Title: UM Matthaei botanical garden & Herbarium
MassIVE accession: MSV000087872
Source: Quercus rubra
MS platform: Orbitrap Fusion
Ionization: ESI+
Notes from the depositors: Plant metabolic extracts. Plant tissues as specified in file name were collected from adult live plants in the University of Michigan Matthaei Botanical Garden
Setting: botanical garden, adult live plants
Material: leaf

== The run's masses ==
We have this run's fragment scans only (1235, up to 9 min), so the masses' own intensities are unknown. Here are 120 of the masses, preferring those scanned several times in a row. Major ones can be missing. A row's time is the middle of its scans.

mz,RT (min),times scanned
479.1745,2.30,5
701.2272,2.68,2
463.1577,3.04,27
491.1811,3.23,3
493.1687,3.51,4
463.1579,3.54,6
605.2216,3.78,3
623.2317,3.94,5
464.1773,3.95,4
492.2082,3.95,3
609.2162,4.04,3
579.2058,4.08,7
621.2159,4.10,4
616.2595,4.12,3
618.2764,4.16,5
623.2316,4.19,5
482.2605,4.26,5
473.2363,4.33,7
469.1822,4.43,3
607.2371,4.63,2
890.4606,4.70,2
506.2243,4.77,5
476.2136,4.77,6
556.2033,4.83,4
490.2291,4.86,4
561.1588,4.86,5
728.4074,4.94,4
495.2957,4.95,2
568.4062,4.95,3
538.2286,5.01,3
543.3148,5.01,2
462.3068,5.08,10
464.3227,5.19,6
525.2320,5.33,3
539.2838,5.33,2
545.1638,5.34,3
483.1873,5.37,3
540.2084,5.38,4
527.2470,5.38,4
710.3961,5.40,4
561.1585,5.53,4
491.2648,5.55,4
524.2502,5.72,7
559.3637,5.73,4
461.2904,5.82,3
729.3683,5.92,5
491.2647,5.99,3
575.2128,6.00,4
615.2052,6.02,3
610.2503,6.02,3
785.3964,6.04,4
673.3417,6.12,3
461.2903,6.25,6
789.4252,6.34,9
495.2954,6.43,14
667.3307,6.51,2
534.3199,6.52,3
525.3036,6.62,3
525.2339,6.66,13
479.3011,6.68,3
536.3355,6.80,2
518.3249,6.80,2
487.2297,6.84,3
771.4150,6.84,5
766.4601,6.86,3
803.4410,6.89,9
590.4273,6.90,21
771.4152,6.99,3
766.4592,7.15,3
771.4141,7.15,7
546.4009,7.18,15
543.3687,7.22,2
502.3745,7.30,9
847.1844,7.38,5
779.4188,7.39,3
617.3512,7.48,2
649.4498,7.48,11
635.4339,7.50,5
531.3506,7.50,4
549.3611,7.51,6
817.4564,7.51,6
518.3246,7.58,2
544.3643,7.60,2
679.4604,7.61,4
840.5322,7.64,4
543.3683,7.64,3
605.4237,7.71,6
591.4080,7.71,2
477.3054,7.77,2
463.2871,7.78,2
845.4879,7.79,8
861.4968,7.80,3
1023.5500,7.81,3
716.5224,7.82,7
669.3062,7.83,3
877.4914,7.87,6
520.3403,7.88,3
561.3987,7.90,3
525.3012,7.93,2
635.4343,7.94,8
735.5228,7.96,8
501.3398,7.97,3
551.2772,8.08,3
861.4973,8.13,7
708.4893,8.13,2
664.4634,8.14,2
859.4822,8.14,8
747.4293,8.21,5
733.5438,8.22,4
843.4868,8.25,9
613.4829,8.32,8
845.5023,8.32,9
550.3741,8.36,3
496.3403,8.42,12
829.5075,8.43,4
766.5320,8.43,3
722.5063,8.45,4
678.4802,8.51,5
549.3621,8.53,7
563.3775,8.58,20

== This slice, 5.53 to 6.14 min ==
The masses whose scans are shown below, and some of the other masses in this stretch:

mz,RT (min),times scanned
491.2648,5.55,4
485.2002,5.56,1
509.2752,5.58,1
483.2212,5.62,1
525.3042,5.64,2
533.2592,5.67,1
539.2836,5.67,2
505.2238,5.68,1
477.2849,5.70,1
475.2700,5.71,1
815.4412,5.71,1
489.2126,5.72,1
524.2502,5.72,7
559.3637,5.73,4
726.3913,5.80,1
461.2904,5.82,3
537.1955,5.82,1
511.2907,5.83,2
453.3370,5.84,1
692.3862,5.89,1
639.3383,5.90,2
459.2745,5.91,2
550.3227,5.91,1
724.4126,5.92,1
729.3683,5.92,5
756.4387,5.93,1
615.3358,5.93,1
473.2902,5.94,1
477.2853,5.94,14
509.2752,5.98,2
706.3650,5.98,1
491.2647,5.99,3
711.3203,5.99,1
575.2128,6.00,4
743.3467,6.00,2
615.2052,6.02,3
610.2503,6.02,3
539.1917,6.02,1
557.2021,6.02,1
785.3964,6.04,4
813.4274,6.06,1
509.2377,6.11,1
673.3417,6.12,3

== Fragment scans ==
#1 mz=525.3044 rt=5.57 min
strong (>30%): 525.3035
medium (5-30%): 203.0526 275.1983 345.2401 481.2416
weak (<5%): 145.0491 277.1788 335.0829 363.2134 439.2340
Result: Ion C26H46NaO9+, likely [M+Na]+ of C26H46O9; structure open. Estimated probability 0.97. Class: Prenol lipids.
Peak assignments: 145.0491 = C6H9O4+; 203.0526 = C6H12NaO6+; 275.1983 = C16H28NaO2+; 345.2401 = C20H34NaO3+; 363.2134 = C19H32NaO5+; 481.2416 = C23H38NaO9+ (loss of C3H8); 525.3035 = precursor

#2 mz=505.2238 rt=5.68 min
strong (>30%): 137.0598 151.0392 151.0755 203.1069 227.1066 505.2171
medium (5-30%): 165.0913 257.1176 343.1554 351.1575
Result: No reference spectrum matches. Formula candidates: C30H33O7+, score 0.20.

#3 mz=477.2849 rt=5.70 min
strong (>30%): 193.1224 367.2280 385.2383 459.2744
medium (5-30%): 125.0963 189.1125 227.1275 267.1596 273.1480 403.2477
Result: The ion is C27H41O7+. Estimated probability 0.99.
Peak assignments: 125.0963 = C8H13O+; 189.1125 = C9H17O4+; 193.1224 = C12H17O2+; 227.1275 = C12H19O4+; 267.1596 = C15H23O4+; 273.1480 = C17H21O3+; 367.2280 = C24H31O3+; 385.2383 = C24H33O4+ (loss of C3H8O3); 403.2477 = C24H35O5+ (loss of C3H6O2); 459.2744 = C27H39O6+ (loss of H2O)

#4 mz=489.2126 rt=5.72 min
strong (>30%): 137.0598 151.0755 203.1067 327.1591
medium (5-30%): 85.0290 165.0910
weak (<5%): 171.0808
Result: Best ion formula, uncertain: C26H33O9+. Estimated probability 0.89.
Peak assignments: 85.0290 = C4H5O2+; 137.0598 = C8H9O2+; 151.0755 = C9H11O2+; 165.0910 = C10H13O2+; 203.1067 = C13H15O2+; 327.1591 = C20H23O4+

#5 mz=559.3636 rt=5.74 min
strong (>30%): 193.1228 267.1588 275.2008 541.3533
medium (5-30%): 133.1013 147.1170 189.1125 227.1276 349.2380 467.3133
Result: Best ion formula, uncertain: C33H51O7+. Estimated probability 0.65.
Peak assignments: 133.1013 = C10H13+; 147.1170 = C11H15+; 189.1125 = C9H17O4+; 193.1228 = C12H17O2+; 227.1276 = C12H19O4+; 267.1588 = C15H23O4+; 275.2008 = C18H27O2+; 349.2380 = C21H33O4+; 541.3533 = C33H49O6+ (loss of H2O)

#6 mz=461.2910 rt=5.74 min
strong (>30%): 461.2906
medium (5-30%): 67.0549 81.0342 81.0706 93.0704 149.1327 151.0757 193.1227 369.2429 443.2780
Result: Best ion formula, uncertain: C27H41O6+. Estimated probability 0.81.
Peak assignments: 67.0549 = C5H7+; 81.0342 = C5H5O+; 81.0706 = C6H9+; 93.0704 = C7H9+; 149.1327 = C11H17+; 151.0757 = C9H11O2+; 193.1227 = C12H17O2+; 369.2429 = C24H33O3+ (loss of C3H8O3); 443.2780 = C27H39O5+ (loss of H2O); 461.2906 = precursor

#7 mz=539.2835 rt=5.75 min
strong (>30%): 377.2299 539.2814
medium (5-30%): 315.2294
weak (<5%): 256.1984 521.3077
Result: The ion is C26H44NaO10+. Estimated probability 0.97.
Peak assignments: 315.2294 = C19H32NaO2+; 377.2299 = C20H34NaO5+; 539.2814 = precursor

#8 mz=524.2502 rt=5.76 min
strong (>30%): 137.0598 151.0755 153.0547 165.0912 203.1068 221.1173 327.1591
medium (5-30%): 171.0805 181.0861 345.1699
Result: [M+NH4]+ of C26H34O10; a weak lead is COc1cc(C2OC(c3ccc(OC4OC(CO)C(O)C(O)C4O)c(OC)c3)C(C)C2C)ccc1O or something close to it. Estimated probability 0.51. Class: Lignan glycosides.
Peak assignments: 137.0598 = C8H9O2+; 151.0755 = C9H11O2+; 153.0547 = C8H9O3+; 165.0912 = C10H13O2+; 171.0805 = C12H11O+; 181.0861 = C10H13O3+; 203.1068 = C13H15O2+; 221.1173 = C13H17O3+; 327.1591 = C20H23O4+; 345.1699 = C20H25O5+
Structure candidates for C26H34O10 [M+NH4]+, most likely first: 34% COc1cc(C2OC(c3ccc(OC4OC(CO)C(O)C(O)C4O)c(OC)c3)C(C)C2C)ccc1O; 66% something else

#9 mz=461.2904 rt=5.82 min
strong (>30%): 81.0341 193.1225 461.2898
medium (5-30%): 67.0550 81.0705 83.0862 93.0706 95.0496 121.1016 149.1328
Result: Best ion formula, uncertain: C27H41O6+. Estimated probability 0.81.
Peak assignments: 67.0550 = C5H7+; 81.0341 = C5H5O+; 81.0705 = C6H9+; 83.0862 = C6H11+; 93.0706 = C7H9+; 95.0496 = C6H7O+; 121.1016 = C9H13+; 149.1328 = C11H17+; 193.1225 = C12H17O2+; 461.2898 = precursor

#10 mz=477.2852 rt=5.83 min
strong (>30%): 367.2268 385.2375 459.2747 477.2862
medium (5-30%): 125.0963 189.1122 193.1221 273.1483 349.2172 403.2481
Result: The ion is C27H41O7+. Estimated probability 0.99.
Peak assignments: 125.0963 = C8H13O+; 189.1122 = C9H17O4+; 193.1221 = C12H17O2+; 273.1483 = C17H21O3+; 349.2172 = C24H29O2+; 367.2268 = C24H31O3+; 385.2375 = C24H33O4+ (loss of C3H8O3); 403.2481 = C24H35O5+ (loss of C3H6O2); 459.2747 = C27H39O6+ (loss of H2O); 477.2862 = precursor

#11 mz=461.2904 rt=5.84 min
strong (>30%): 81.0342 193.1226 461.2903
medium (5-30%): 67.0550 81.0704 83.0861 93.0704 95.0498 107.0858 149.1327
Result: Best ion formula, uncertain: C27H41O6+. Estimated probability 0.81.
Peak assignments: 67.0550 = C5H7+; 81.0342 = C5H5O+; 81.0704 = C6H9+; 83.0861 = C6H11+; 93.0704 = C7H9+; 95.0498 = C6H7O+; 107.0858 = C8H11+; 149.1327 = C11H17+; 193.1226 = C12H17O2+; 461.2903 = precursor

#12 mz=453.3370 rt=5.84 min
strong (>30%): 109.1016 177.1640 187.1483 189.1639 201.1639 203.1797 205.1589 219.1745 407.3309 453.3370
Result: The ion is C30H45O3+. Estimated probability 1.00. Class: Prenol lipids.
Peak assignments: 109.1016 = C8H13+; 177.1640 = C13H21+; 187.1483 = C14H19+; 189.1639 = C14H21+; 201.1639 = C15H21+; 203.1797 = C15H23+; 205.1589 = C14H21O+; 219.1745 = C15H23O+; 407.3309 = C29H43O+ (loss of CH2O2); 453.3370 = precursor

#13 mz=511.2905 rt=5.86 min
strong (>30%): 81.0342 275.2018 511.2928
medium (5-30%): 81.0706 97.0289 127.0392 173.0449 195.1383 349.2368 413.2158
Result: Best ion formula, uncertain: C27H43O9+. Estimated probability 0.77.
Peak assignments: 81.0342 = C5H5O+; 81.0706 = C6H9+; 97.0289 = C5H5O2+; 127.0392 = C6H7O3+; 173.0449 = C7H9O5+; 195.1383 = C12H19O2+; 275.2018 = C18H27O2+; 349.2368 = C21H33O4+; 413.2158 = C21H33O8+ (loss of C6H10O); 511.2928 = precursor

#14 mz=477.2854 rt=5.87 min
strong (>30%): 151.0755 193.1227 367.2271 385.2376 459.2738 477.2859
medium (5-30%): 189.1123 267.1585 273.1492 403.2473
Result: The ion is C27H41O7+. Estimated probability 0.99.
Peak assignments: 151.0755 = C9H11O2+; 189.1123 = C9H17O4+; 193.1227 = C12H17O2+; 267.1585 = C15H23O4+; 273.1492 = C17H21O3+; 367.2271 = C24H31O3+; 385.2376 = C24H33O4+ (loss of C3H8O3); 403.2473 = C24H35O5+ (loss of C3H6O2); 459.2738 = C27H39O6+ (loss of H2O); 477.2859 = precursor

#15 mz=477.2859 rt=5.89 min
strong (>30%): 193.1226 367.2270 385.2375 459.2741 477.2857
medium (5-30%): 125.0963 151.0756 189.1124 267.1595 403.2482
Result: The ion is C27H41O7+. Estimated probability 0.99.
Peak assignments: 125.0963 = C8H13O+; 151.0756 = C9H11O2+; 189.1124 = C9H17O4+; 193.1226 = C12H17O2+; 267.1595 = C15H23O4+; 367.2270 = C24H31O3+; 385.2375 = C24H33O4+ (loss of C3H8O3); 403.2482 = C24H35O5+ (loss of C3H6O2); 459.2741 = C27H39O6+ (loss of H2O); 477.2857 = precursor

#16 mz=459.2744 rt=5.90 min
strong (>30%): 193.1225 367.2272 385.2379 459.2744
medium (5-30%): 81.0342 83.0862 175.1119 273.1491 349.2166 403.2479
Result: The ion is C27H39O6+. Estimated probability 0.96.
Peak assignments: 81.0342 = C5H5O+; 83.0862 = C6H11+; 175.1119 = C12H15O+; 193.1225 = C12H17O2+; 273.1491 = C17H21O3+; 349.2166 = C24H29O2+; 367.2272 = C24H31O3+ (loss of C3H8O3); 385.2379 = C24H33O4+ (loss of C3H6O2); 403.2479 = C24H35O5+ (loss of C3H4O); 459.2744 = precursor

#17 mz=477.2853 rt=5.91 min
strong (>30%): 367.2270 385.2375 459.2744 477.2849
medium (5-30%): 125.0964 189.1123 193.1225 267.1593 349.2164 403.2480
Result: The ion is C27H41O7+. Estimated probability 0.99.
Peak assignments: 125.0964 = C8H13O+; 189.1123 = C9H17O4+; 193.1225 = C12H17O2+; 267.1593 = C15H23O4+; 349.2164 = C24H29O2+; 367.2270 = C24H31O3+; 385.2375 = C24H33O4+ (loss of C3H8O3); 403.2480 = C24H35O5+ (loss of C3H6O2); 459.2744 = C27H39O6+ (loss of H2O); 477.2849 = precursor

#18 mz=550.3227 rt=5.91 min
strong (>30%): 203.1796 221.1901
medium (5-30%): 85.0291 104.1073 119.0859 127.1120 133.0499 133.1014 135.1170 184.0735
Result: Ion C26H48NO11+, likely [M+NH4]+ of C26H44O11; structure open. Estimated probability 0.97.
Peak assignments: 85.0291 = C4H5O2+; 119.0859 = C9H11+; 127.1120 = C8H15O+; 133.0499 = C5H9O4+; 133.1014 = C10H13+; 135.1170 = C10H15+; 203.1796 = C15H23+; 221.1901 = C15H25O+

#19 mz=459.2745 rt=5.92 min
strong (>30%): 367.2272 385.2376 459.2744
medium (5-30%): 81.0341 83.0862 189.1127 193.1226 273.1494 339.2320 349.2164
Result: The ion is C27H39O6+. Estimated probability 0.96.
Peak assignments: 81.0341 = C5H5O+; 83.0862 = C6H11+; 189.1127 = C9H17O4+; 193.1226 = C12H17O2+; 273.1494 = C17H21O3+; 339.2320 = C23H31O2+; 349.2164 = C24H29O2+; 367.2272 = C24H31O3+ (loss of C3H8O3); 385.2376 = C24H33O4+ (loss of C3H6O2); 459.2744 = precursor

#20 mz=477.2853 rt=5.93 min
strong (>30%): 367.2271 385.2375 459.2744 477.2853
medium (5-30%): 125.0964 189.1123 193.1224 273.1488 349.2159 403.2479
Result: The ion is C27H41O7+. Estimated probability 0.99.
Peak assignments: 125.0964 = C8H13O+; 189.1123 = C9H17O4+; 193.1224 = C12H17O2+; 273.1488 = C17H21O3+; 349.2159 = C24H29O2+; 367.2271 = C24H31O3+; 385.2375 = C24H33O4+ (loss of C3H8O3); 403.2479 = C24H35O5+ (loss of C3H6O2); 459.2744 = C27H39O6+ (loss of H2O); 477.2853 = precursor

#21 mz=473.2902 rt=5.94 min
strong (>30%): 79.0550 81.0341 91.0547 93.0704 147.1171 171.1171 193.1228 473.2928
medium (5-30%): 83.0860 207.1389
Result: The ion is C28H41O6+. Estimated probability 0.98.
Peak assignments: 79.0550 = C6H7+; 81.0341 = C5H5O+; 83.0860 = C6H11+; 91.0547 = C7H7+; 93.0704 = C7H9+; 147.1171 = C11H15+; 171.1171 = C13H15+; 193.1228 = C12H17O2+; 207.1389 = C13H19O2+; 473.2928 = precursor

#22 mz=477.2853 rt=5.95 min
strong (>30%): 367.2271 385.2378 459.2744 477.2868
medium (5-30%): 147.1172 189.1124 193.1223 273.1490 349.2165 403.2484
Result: The ion is C27H41O7+. Estimated probability 0.99.
Peak assignments: 147.1172 = C11H15+; 189.1124 = C9H17O4+; 193.1223 = C12H17O2+; 273.1490 = C17H21O3+; 349.2165 = C24H29O2+; 367.2271 = C24H31O3+; 385.2378 = C24H33O4+ (loss of C3H8O3); 403.2484 = C24H35O5+ (loss of C3H6O2); 459.2744 = C27H39O6+ (loss of H2O); 477.2868 = precursor

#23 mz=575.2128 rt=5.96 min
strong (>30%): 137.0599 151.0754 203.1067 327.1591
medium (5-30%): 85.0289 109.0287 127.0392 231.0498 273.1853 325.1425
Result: The ion is C29H35O12+. Estimated probability 0.96.
Peak assignments: 85.0289 = C4H5O2+; 109.0287 = C6H5O2+; 127.0392 = C6H7O3+; 137.0599 = C8H9O2+; 151.0754 = C9H11O2+; 203.1067 = C13H15O2+; 231.0498 = C9H11O7+; 273.1853 = C18H25O2+; 325.1425 = C20H21O4+; 327.1591 = C20H23O4+

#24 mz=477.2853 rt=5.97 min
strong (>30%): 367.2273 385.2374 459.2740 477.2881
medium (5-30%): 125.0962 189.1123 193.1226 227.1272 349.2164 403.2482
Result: The ion is C27H41O7+. Estimated probability 0.99.
Peak assignments: 125.0962 = C8H13O+; 189.1123 = C9H17O4+; 193.1226 = C12H17O2+; 227.1272 = C12H19O4+; 349.2164 = C24H29O2+; 367.2273 = C24H31O3+; 385.2374 = C24H33O4+ (loss of C3H8O3); 403.2482 = C24H35O5+ (loss of C3H6O2); 459.2740 = C27H39O6+ (loss of H2O); 477.2881 = precursor

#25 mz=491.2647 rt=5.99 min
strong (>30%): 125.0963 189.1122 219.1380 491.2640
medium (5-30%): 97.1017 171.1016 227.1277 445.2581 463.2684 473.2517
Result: Best ion formula, uncertain: C27H39O8+. Estimated probability 0.77.
Peak assignments: 97.1017 = C7H13+; 125.0963 = C8H13O+; 171.1016 = C9H15O3+; 189.1122 = C9H17O4+; 219.1380 = C14H19O2+; 227.1277 = C12H19O4+; 445.2581 = C26H37O6+ (loss of CH2O2); 463.2684 = C26H39O7+ (loss of CO); 473.2517 = C27H37O7+ (loss of H2O); 491.2640 = precursor

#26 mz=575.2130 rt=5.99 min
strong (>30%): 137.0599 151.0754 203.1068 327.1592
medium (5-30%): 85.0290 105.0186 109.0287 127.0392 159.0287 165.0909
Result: The ion is C29H35O12+. Estimated probability 0.96.
Peak assignments: 85.0290 = C4H5O2+; 105.0186 = C3H5O4+; 109.0287 = C6H5O2+; 127.0392 = C6H7O3+; 137.0599 = C8H9O2+; 151.0754 = C9H11O2+; 159.0287 = C6H7O5+; 165.0909 = C10H13O2+; 203.1068 = C13H15O2+; 327.1592 = C20H23O4+

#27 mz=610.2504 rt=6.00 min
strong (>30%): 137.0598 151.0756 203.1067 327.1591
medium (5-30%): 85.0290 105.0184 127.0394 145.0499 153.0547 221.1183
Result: Ion C29H40NO13+, likely [M+NH4]+ of C29H36O13; structure open. Estimated probability 0.99. Class: Lignan glycosides.
Peak assignments: 85.0290 = C4H5O2+; 105.0184 = C3H5O4+; 127.0394 = C6H7O3+; 137.0598 = C8H9O2+; 145.0499 = C6H9O4+; 151.0756 = C9H11O2+; 153.0547 = C8H9O3+; 203.1067 = C13H15O2+; 221.1183 = C13H17O3+; 327.1591 = C20H23O4+

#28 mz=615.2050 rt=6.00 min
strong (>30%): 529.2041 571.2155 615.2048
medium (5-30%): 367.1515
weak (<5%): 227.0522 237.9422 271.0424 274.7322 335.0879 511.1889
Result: Appears at about the same time as scan 27, and together they fit one molecule, C29H36O13, as [M+NH4]+ there and [M+Na]+ here. So this ion is probably C29H36NaO13+.
Peak assignments: 367.1515 = C20H24NaO5+; 529.2041 = C26H34NaO10+ (loss of C3H2O3); 571.2155 = C28H36NaO11+ (loss of CO2); 615.2048 = precursor

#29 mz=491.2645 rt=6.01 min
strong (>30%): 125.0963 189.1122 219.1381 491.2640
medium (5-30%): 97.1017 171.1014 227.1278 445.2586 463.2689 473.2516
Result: Best ion formula, uncertain: C27H39O8+. Estimated probability 0.77.
Peak assignments: 97.1017 = C7H13+; 125.0963 = C8H13O+; 171.1014 = C9H15O3+; 189.1122 = C9H17O4+; 219.1381 = C14H19O2+; 227.1278 = C12H19O4+; 445.2586 = C26H37O6+ (loss of CH2O2); 463.2689 = C26H39O7+ (loss of CO); 473.2516 = C27H37O7+ (loss of H2O); 491.2640 = precursor

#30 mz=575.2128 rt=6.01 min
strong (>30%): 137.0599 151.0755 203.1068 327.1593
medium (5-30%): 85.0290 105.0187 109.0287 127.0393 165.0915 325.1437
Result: Comes out with scan 27, and the two masses fit one molecule, C29H36O13, as [M+NH4]+ there and [M+H-H2O]+ here. That would make the ion C29H35O12+.
Peak assignments: 85.0290 = C4H5O2+; 105.0187 = C3H5O4+; 109.0287 = C6H5O2+; 127.0393 = C6H7O3+; 137.0599 = C8H9O2+; 151.0755 = C9H11O2+; 165.0915 = C10H13O2+; 203.1068 = C13H15O2+; 325.1437 = C20H21O4+; 327.1593 = C20H23O4+

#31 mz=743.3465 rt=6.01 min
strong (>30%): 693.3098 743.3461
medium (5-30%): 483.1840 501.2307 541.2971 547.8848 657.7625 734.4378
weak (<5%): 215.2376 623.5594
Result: Best ion formula, uncertain: C34H56NaO16+. Estimated probability 0.54.
Peak assignments: 215.2376 = C14H31O+; 483.1840 = C21H32NaO11+; 501.2307 = C22H38NaO11+; 541.2971 = C26H46NaO10+; 743.3461 = precursor

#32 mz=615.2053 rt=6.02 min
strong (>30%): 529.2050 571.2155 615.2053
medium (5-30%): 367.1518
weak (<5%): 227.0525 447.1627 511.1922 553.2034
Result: Appears at about the same time as scan 27, and together they fit one molecule, C29H36O13, as [M+NH4]+ there and [M+Na]+ here. The ion is then C29H36NaO13+.
Peak assignments: 367.1518 = C20H24NaO5+; 529.2050 = C26H34NaO10+ (loss of C3H2O3); 571.2155 = C28H36NaO11+ (loss of CO2); 615.2053 = precursor

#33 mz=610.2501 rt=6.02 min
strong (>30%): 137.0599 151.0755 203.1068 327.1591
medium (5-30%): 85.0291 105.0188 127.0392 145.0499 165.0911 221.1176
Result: Ion C29H40NO13+, likely [M+NH4]+ of C29H36O13; structure open. Estimated probability 0.99. Class: Lignan glycosides.
Peak assignments: 85.0291 = C4H5O2+; 105.0188 = C3H5O4+; 127.0392 = C6H7O3+; 137.0599 = C8H9O2+; 145.0499 = C6H9O4+; 151.0755 = C9H11O2+; 165.0911 = C10H13O2+; 203.1068 = C13H15O2+; 221.1176 = C13H17O3+; 327.1591 = C20H23O4+

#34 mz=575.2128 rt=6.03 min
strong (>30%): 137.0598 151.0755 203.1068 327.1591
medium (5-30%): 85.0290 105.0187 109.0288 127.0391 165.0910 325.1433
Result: Comes out with scan 27, and the two masses fit one molecule, C29H36O13, as [M+NH4]+ there and [M+H-H2O]+ here. So this ion is probably C29H35O12+.
Peak assignments: 85.0290 = C4H5O2+; 105.0187 = C3H5O4+; 109.0288 = C6H5O2+; 127.0391 = C6H7O3+; 137.0598 = C8H9O2+; 151.0755 = C9H11O2+; 165.0910 = C10H13O2+; 203.1068 = C13H15O2+; 325.1433 = C20H21O4+; 327.1591 = C20H23O4+

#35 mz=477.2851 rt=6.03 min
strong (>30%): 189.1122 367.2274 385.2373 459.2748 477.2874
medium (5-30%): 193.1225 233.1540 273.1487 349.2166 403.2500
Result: The ion is C27H41O7+. Estimated probability 0.99.
Peak assignments: 189.1122 = C9H17O4+; 193.1225 = C12H17O2+; 233.1540 = C15H21O2+; 273.1487 = C17H21O3+; 349.2166 = C24H29O2+; 367.2274 = C24H31O3+; 385.2373 = C24H33O4+ (loss of C3H8O3); 403.2500 = C24H35O5+ (loss of C3H6O2); 459.2748 = C27H39O6+ (loss of H2O); 477.2874 = precursor

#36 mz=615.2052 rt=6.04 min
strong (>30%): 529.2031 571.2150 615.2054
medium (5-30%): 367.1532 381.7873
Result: Elutes with scan 27, and together they fit one molecule, C29H36O13, as [M+NH4]+ there and [M+Na]+ here. So this ion is probably C29H36NaO13+.
Peak assignments: 529.2031 = C26H34NaO10+ (loss of C3H2O3); 571.2150 = C28H36NaO11+ (loss of CO2); 615.2054 = precursor

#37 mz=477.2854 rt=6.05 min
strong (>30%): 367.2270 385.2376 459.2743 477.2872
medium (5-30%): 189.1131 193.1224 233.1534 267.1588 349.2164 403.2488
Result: The ion is C27H41O7+. Estimated probability 0.99.
Peak assignments: 189.1131 = C9H17O4+; 193.1224 = C12H17O2+; 233.1534 = C15H21O2+; 267.1588 = C15H23O4+; 349.2164 = C24H29O2+; 367.2270 = C24H31O3+; 385.2376 = C24H33O4+ (loss of C3H8O3); 403.2488 = C24H35O5+ (loss of C3H6O2); 459.2743 = C27H39O6+ (loss of H2O); 477.2872 = precursor

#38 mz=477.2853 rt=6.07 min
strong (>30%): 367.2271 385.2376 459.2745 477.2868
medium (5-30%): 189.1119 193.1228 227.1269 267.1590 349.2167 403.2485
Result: The ion is C27H41O7+. Estimated probability 0.99.
Peak assignments: 189.1119 = C9H17O4+; 193.1228 = C12H17O2+; 227.1269 = C12H19O4+; 267.1590 = C15H23O4+; 349.2167 = C24H29O2+; 367.2271 = C24H31O3+; 385.2376 = C24H33O4+ (loss of C3H8O3); 403.2485 = C24H35O5+ (loss of C3H6O2); 459.2745 = C27H39O6+ (loss of H2O); 477.2868 = precursor

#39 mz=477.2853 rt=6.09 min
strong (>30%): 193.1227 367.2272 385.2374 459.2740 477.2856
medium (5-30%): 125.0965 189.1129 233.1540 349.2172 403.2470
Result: The ion is C27H41O7+. Estimated probability 0.99.
Peak assignments: 125.0965 = C8H13O+; 189.1129 = C9H17O4+; 193.1227 = C12H17O2+; 233.1540 = C15H21O2+; 349.2172 = C24H29O2+; 367.2272 = C24H31O3+; 385.2374 = C24H33O4+ (loss of C3H8O3); 403.2470 = C24H35O5+ (loss of C3H6O2); 459.2740 = C27H39O6+ (loss of H2O); 477.2856 = precursor

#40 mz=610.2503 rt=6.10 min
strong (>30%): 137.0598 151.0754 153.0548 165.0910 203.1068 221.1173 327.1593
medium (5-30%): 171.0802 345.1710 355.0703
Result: Ion C29H40NO13+, likely [M+NH4]+ of C29H36O13; structure open. Estimated probability 0.96. Class: Lignan glycosides.
Peak assignments: 137.0598 = C8H9O2+; 151.0754 = C9H11O2+; 153.0548 = C8H9O3+; 165.0910 = C10H13O2+; 171.0802 = C12H11O+; 203.1068 = C13H15O2+; 221.1173 = C13H17O3+; 327.1593 = C20H23O4+; 345.1710 = C20H25O5+

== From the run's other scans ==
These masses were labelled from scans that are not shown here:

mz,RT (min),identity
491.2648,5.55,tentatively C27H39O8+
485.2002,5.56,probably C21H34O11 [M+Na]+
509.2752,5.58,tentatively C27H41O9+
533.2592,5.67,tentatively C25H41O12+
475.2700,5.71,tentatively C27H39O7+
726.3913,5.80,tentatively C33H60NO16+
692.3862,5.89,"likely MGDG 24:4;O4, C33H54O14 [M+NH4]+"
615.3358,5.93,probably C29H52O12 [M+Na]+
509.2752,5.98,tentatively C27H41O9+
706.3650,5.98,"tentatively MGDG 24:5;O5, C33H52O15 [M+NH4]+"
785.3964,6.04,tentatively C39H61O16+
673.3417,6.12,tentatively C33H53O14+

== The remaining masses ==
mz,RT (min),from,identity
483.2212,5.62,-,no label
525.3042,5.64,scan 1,probably C26H46O9 [M+Na]+
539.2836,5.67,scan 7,C26H44NaO10+
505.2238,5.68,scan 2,no label
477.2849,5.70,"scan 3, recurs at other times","C27H41O7+ (perhaps background, or a peak's tail)"
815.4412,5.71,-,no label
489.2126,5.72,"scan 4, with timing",probably [M+H-H2O]+ of the molecule that gives 524.2502 (C26H34O10)
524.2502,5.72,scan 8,"tentatively COc1cc(C2OC(c3ccc(OC4OC(CO)C(O)C(O)C4O)c(OC)c3)C(C)C2C)ccc1O or an isomer, C26H34O10 [M+NH4]+"
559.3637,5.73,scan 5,tentatively C33H51O7+
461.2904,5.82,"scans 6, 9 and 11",tentatively C27H41O6+
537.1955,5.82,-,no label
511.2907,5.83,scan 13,tentatively C27H43O9+
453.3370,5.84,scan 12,C30H45O3+
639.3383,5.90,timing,probably [M+H-2H2O]+ of the molecule that gives 692.3862 (likely MGDG 24:4;O4)
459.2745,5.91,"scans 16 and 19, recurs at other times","C27H39O6+ (perhaps background, or a peak's tail)"
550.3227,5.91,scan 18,probably C26H44O11 [M+NH4]+
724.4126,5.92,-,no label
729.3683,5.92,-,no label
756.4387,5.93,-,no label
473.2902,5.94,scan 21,C28H41O6+
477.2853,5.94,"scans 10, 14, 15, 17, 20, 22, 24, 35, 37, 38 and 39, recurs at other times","C27H41O7+ (perhaps background, or a peak's tail)"
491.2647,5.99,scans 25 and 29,tentatively C27H39O8+
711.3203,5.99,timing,probably [M+Na]+ of the molecule that gives 706.3650 (tentatively MGDG 24:5;O5)
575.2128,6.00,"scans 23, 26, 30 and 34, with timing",probably [M+H-H2O]+ of the molecule that gives 610.2503 (C29H36O13)
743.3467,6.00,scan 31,tentatively C34H56NaO16+
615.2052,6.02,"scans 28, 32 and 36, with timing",probably [M+Na]+ of the molecule that gives 610.2503 (C29H36O13)
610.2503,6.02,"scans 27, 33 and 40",probably C29H36O13 [M+NH4]+
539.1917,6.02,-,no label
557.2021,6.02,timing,probably [M+H-2H2O]+ of the molecule that gives 610.2503 (C29H36O13)
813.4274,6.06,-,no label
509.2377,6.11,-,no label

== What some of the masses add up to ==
- At 5.72 min, 2 masses probably come from one molecule, tentatively COc1cc(C2OC(c3ccc(OC4OC(CO)C(O)C(O)C4O)c(OC)c3)C(C)C2C)ccc1O or an isomer (C26H34O10): 524.2502 [M+NH4]+ and 489.2126 [M+H-H2O]+.
- At 5.89 min, 2 masses probably come from one molecule, likely MGDG 24:4;O4 (C33H54O14): 692.3862 [M+NH4]+ and 639.3383 [M+H-2H2O]+.
- At 5.98 min, 2 masses probably come from one molecule, tentatively MGDG 24:5;O5 (C33H52O15): 706.3650 [M+NH4]+ and 711.3203 [M+Na]+.
- At 6.02 min, 4 masses probably come from one molecule, C29H36O13: 610.2503 [M+NH4]+, 615.2052 [M+Na]+, 575.2128 [M+H-H2O]+ and 557.2021 [M+H-2H2O]+.